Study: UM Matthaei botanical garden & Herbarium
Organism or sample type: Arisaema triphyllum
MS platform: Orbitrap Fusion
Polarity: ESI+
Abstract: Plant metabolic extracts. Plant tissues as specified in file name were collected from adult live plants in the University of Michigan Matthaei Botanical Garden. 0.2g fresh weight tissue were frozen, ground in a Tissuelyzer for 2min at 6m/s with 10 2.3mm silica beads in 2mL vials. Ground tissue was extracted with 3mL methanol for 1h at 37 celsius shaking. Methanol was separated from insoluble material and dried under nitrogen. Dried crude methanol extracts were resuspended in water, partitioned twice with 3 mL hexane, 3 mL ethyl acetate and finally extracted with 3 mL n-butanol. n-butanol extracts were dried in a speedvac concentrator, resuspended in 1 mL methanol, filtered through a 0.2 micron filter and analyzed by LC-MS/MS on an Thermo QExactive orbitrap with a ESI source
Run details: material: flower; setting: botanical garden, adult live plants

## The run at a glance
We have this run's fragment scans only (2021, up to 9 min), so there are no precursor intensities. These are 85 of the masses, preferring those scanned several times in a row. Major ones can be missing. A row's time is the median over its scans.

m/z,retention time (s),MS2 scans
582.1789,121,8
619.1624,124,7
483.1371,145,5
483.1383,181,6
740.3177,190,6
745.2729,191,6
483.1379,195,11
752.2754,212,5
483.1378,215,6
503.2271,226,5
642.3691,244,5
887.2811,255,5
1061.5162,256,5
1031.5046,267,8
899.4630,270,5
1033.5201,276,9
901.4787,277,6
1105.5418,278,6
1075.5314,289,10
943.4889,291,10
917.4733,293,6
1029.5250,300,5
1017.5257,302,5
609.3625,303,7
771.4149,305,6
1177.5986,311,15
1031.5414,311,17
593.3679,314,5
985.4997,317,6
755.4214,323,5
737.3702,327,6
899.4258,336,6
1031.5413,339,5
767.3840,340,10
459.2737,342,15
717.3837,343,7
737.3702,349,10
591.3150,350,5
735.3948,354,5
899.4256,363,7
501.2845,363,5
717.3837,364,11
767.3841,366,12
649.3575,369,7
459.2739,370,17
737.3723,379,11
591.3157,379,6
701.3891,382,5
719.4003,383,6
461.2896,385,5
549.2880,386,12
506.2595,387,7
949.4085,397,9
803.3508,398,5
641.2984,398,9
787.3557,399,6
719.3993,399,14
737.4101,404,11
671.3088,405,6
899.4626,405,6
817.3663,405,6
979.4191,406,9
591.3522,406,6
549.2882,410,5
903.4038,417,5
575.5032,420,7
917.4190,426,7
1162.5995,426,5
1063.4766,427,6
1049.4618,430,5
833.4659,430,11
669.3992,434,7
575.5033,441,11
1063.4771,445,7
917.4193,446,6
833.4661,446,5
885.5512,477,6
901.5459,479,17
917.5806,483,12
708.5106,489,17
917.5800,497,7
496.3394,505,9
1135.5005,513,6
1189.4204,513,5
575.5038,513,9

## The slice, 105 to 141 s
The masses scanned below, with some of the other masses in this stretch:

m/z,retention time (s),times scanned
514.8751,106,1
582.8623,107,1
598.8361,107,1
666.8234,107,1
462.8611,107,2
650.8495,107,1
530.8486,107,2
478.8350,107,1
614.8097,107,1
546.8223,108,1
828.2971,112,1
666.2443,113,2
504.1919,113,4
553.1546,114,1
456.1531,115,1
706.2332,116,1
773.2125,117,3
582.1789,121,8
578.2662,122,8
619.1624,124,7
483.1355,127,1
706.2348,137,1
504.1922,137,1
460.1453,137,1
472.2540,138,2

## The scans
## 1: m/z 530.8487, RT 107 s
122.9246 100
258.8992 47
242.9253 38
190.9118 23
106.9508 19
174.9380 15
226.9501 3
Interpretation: Likely inorganic or metal-containing ion.

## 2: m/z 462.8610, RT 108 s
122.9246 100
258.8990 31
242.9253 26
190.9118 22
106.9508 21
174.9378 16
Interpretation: Likely inorganic or metal-containing ion.

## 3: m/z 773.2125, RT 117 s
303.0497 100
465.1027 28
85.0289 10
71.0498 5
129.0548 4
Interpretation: Ion C33H41O21+, likely [M+H]+ of C33H40O21; structure open. Likely class: Flavonoids.
Ranked candidates for C33H40O21 [M+H]+:
- CC1OC(OC2C(Oc3c(-c4ccc(O)c(O)c4)oc4cc(OC5OC(CO)C(O)C(O)C5O)cc(O)c4c3=O)OC(CO)C(O)C2O)C(O)C(O)C1O 0.08
- CC1OC(OCC2OC(Oc3c(-c4ccc(O)cc4)oc4cc(O)c(OC5OC(CO)C(O)C(O)C5O)c(O)c4c3=O)C(O)C(O)C2O)C(O)C(O)C1O 0.04
- CC1OC(OCC2OC(Oc3cc(O)c4c(=O)c(OC5OC(CO)C(O)C(O)C5O)c(-c5ccc(O)c(O)c5)oc4c3)C(O)C(O)C2O)C(O)C(O)C1O 0.03
- other 0.85
Annotated peaks:
- 71.0498 C4H7O+
- 85.0289 C4H5O2+
- 303.0497 C15H11O7+
- 465.1027 C21H21O12+

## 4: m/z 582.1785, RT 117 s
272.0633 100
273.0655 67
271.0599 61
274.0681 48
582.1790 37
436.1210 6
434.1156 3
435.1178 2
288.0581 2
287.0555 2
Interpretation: Best ion formula, uncertain: C24H33NNaO14+. Another ion of the same compound would help confirm this.

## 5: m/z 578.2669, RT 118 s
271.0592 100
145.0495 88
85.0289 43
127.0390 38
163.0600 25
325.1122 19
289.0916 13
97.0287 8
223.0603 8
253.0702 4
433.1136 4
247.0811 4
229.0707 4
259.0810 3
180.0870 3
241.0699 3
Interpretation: Ion C22H44NO16+, likely [M+NH4]+ of C22H40O16; structure open. A better scan would help confirm this.
Annotated peaks:
- 85.0289 C4H5O2+
- 97.0287 C5H5O2+
- 163.0600 C6H11O5+
- 223.0603 C11H11O5+
- 253.0702 C12H13O6+
- 271.0592 C15H11O5+
- 289.0916 C12H17O8+
- 325.1122 C12H21O10+

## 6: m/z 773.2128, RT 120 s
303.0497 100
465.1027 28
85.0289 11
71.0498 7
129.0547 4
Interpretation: Ion C33H41O21+, likely [M+H]+ of C33H40O21; structure open. Likely class: Flavonoids.
Ranked candidates for C33H40O21 [M+H]+:
- CC1OC(OC2C(Oc3c(-c4ccc(O)c(O)c4)oc4cc(OC5OC(CO)C(O)C(O)C5O)cc(O)c4c3=O)OC(CO)C(O)C2O)C(O)C(O)C1O 0.08
- CC1OC(OCC2OC(Oc3c(-c4ccc(O)cc4)oc4cc(O)c(OC5OC(CO)C(O)C(O)C5O)c(O)c4c3=O)C(O)C(O)C2O)C(O)C(O)C1O 0.04
- CC1OC(OCC2OC(Oc3cc(O)c4c(=O)c(OC5OC(CO)C(O)C(O)C5O)c(-c5ccc(O)c(O)c5)oc4c3)C(O)C(O)C2O)C(O)C(O)C1O 0.03
- other 0.85
Annotated peaks:
- 71.0498 C4H7O+
- 85.0289 C4H5O2+
- 303.0497 C15H11O7+
- 465.1027 C21H21O12+

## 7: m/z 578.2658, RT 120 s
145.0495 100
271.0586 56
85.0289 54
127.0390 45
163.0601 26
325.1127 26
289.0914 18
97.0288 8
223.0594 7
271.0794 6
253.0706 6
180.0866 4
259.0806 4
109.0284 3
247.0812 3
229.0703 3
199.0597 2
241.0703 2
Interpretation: Tentatively CCCCOC1OC(COC2OC(COC3OC(CO)C(O)C(O)C3O)C(O)C(O)C2O)C(O)C(O)C1O or a related isomer (C22H40O16, [M+NH4]+).
Annotated peaks:
- 85.0289 C4H5O2+
- 97.0288 C5H5O2+
- 163.0601 C6H11O5+
- 223.0594 C11H11O5+
- 253.0706 C12H13O6+
- 289.0914 C12H17O8+
- 325.1127 C12H21O10+

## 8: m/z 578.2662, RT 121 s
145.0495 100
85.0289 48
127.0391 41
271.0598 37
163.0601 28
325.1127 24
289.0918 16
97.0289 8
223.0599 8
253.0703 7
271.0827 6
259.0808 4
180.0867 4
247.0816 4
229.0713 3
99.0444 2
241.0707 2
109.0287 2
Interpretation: Tentatively CCCCOC1OC(COC2OC(COC3OC(CO)C(O)C(O)C3O)C(O)C(O)C2O)C(O)C(O)C1O or a related isomer (C22H40O16, [M+NH4]+).
Annotated peaks:
- 85.0289 C4H5O2+
- 97.0289 C5H5O2+
- 163.0601 C6H11O5+
- 223.0599 C11H11O5+
- 253.0703 C12H13O6+
- 259.0808 C11H15O7+
- 271.0598 C15H11O5+
- 289.0918 C12H17O8+
- 325.1127 C12H21O10+

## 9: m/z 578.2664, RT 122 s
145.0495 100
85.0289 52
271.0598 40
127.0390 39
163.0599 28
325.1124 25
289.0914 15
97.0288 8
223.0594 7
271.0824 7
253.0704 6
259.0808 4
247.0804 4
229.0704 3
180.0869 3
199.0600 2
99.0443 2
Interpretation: Tentatively CCCCOC1OC(COC2OC(COC3OC(CO)C(O)C(O)C3O)C(O)C(O)C2O)C(O)C(O)C1O or a related isomer (C22H40O16, [M+NH4]+).
Annotated peaks:
- 85.0289 C4H5O2+
- 97.0288 C5H5O2+
- 163.0599 C6H11O5+
- 223.0594 C11H11O5+
- 247.0804 C10H15O7+
- 253.0704 C12H13O6+
- 259.0808 C11H15O7+
- 271.0598 C15H11O5+
- 289.0914 C12H17O8+
- 325.1124 C12H21O10+

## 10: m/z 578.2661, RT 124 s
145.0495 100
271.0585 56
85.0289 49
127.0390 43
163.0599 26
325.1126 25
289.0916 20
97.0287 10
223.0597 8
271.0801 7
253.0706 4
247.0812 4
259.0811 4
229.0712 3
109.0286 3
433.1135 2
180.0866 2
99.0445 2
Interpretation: Tentatively CCCCOC1OC(COC2OC(COC3OC(CO)C(O)C(O)C3O)C(O)C(O)C2O)C(O)C(O)C1O or a related isomer (C22H40O16, [M+NH4]+).
Annotated peaks:
- 85.0289 C4H5O2+
- 97.0287 C5H5O2+
- 163.0599 C6H11O5+
- 223.0597 C11H11O5+
- 253.0706 C12H13O6+
- 289.0916 C12H17O8+
- 325.1126 C12H21O10+

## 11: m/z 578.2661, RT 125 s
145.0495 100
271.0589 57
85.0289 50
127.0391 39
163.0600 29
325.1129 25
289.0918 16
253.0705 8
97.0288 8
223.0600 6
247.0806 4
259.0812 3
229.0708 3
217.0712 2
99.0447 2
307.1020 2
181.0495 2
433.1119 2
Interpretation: Tentatively CCCCOC1OC(COC2OC(COC3OC(CO)C(O)C(O)C3O)C(O)C(O)C2O)C(O)C(O)C1O or a related isomer (C22H40O16, [M+NH4]+).
Annotated peaks:
- 85.0289 C4H5O2+
- 97.0288 C5H5O2+
- 163.0600 C6H11O5+
- 223.0600 C11H11O5+
- 253.0705 C12H13O6+
- 289.0918 C12H17O8+
- 325.1129 C12H21O10+

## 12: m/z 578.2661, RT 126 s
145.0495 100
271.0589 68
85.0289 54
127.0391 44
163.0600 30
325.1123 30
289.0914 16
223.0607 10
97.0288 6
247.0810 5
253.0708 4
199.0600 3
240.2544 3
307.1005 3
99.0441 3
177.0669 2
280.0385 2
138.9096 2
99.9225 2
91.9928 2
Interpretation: Tentatively CCCCOC1OC(COC2OC(COC3OC(CO)C(O)C(O)C3O)C(O)C(O)C2O)C(O)C(O)C1O or a related isomer (C22H40O16, [M+NH4]+).
Annotated peaks:
- 85.0289 C4H5O2+
- 97.0288 C5H5O2+
- 163.0600 C6H11O5+
- 223.0607 C11H11O5+
- 247.0810 C10H15O7+
- 253.0708 C12H13O6+
- 289.0914 C12H17O8+
- 325.1123 C12H21O10+

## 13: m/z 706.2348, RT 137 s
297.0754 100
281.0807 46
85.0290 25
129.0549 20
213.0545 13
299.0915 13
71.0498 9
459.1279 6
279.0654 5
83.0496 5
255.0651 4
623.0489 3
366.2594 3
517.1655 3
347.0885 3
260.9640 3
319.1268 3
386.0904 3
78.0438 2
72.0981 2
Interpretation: Best ion formula, uncertain: C33H40NO16+.
Annotated peaks:
- 71.0498 C4H7O+
- 83.0496 C5H7O+
- 85.0290 C4H5O2+
- 213.0545 C13H9O3+
- 255.0651 C15H11O4+
- 279.0654 C17H11O4+
- 281.0807 C17H13O4+
- 297.0754 C17H13O5+
- 299.0915 C17H15O5+
- 459.1279 C23H23O10+

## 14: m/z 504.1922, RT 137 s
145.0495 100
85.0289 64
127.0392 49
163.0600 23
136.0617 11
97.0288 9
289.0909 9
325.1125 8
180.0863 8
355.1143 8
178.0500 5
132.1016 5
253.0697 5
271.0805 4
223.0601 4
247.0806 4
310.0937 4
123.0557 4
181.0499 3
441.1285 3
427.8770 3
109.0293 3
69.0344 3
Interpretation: Ion C18H34NO15+, likely [M+NH4]+ of C18H30O15; structure open. Likely class: Organooxygen compounds.
Annotated peaks:
- 85.0289 C4H5O2+
- 97.0288 C5H5O2+
- 163.0600 C6H11O5+
- 178.0500 C9H8NO3+
- 180.0863 C6H14NO5+
- 223.0601 C11H11O5+
- 253.0697 C12H13O6+
- 271.0805 C12H15O7+
- 325.1125 C12H21O10+

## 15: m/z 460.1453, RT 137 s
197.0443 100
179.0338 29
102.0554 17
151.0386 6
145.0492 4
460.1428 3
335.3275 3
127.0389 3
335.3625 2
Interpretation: Low-mass fragments fit 151.0386 C8H7O3+, 102.0554 C4H8NO2+. Ranked ion formulas (unconfirmed): C19H26NO12+, score 0.45. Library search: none.

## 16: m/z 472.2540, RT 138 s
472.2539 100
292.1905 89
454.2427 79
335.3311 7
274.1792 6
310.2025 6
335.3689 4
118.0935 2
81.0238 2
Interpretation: Ion C23H38NO9+, likely [M+H]+ of C23H37NO9; structure open.
Annotated peaks:
- 274.1792 C17H24NO2+
- 292.1905 C17H26NO3+
- 454.2427 C23H36NO8+ (H2O lost)
- 472.2539 C23H38NO9+ precursor

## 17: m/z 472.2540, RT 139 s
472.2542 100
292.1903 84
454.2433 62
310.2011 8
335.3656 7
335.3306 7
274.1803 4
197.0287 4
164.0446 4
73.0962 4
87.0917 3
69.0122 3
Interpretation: Best ion formula, uncertain: C23H38NO9+.
Annotated peaks:
- 197.0287 C5H9O8+
- 274.1803 C17H24NO2+
- 292.1903 C17H26NO3+
- 310.2011 C17H28NO4+
- 454.2433 C23H36NO8+ (H2O lost)
- 472.2542 C23H38NO9+ precursor

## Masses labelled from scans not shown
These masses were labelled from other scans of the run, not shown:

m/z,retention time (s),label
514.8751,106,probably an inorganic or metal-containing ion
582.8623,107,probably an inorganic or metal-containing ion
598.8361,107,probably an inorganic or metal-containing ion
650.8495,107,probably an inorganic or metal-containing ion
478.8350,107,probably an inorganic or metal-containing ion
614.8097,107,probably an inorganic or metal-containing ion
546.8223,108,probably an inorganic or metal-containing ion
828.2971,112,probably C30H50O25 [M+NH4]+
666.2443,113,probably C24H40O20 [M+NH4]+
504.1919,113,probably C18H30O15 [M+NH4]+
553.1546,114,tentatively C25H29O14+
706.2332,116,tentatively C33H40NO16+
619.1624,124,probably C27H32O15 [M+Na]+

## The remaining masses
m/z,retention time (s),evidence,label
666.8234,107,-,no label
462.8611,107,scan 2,probably an inorganic or metal-containing ion
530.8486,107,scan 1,probably an inorganic or metal-containing ion
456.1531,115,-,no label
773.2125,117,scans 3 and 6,probably C33H40O21 [M+H]+
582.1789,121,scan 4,tentatively C24H33NNaO14+
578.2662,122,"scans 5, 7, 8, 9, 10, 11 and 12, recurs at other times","tentatively CCCCOC1OC(COC2OC(COC3OC(CO)C(O)C(O)C3O)C(O)C(O)C2O)C(O)C(O)C1O or an isomer, C22H40O16 [M+NH4]+ (perhaps background, or a peak's tail)"
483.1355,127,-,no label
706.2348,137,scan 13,tentatively C33H40NO16+
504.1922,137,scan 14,probably C18H30O15 [M+NH4]+
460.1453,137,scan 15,no label
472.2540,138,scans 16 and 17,probably C23H37NO9 [M+H]+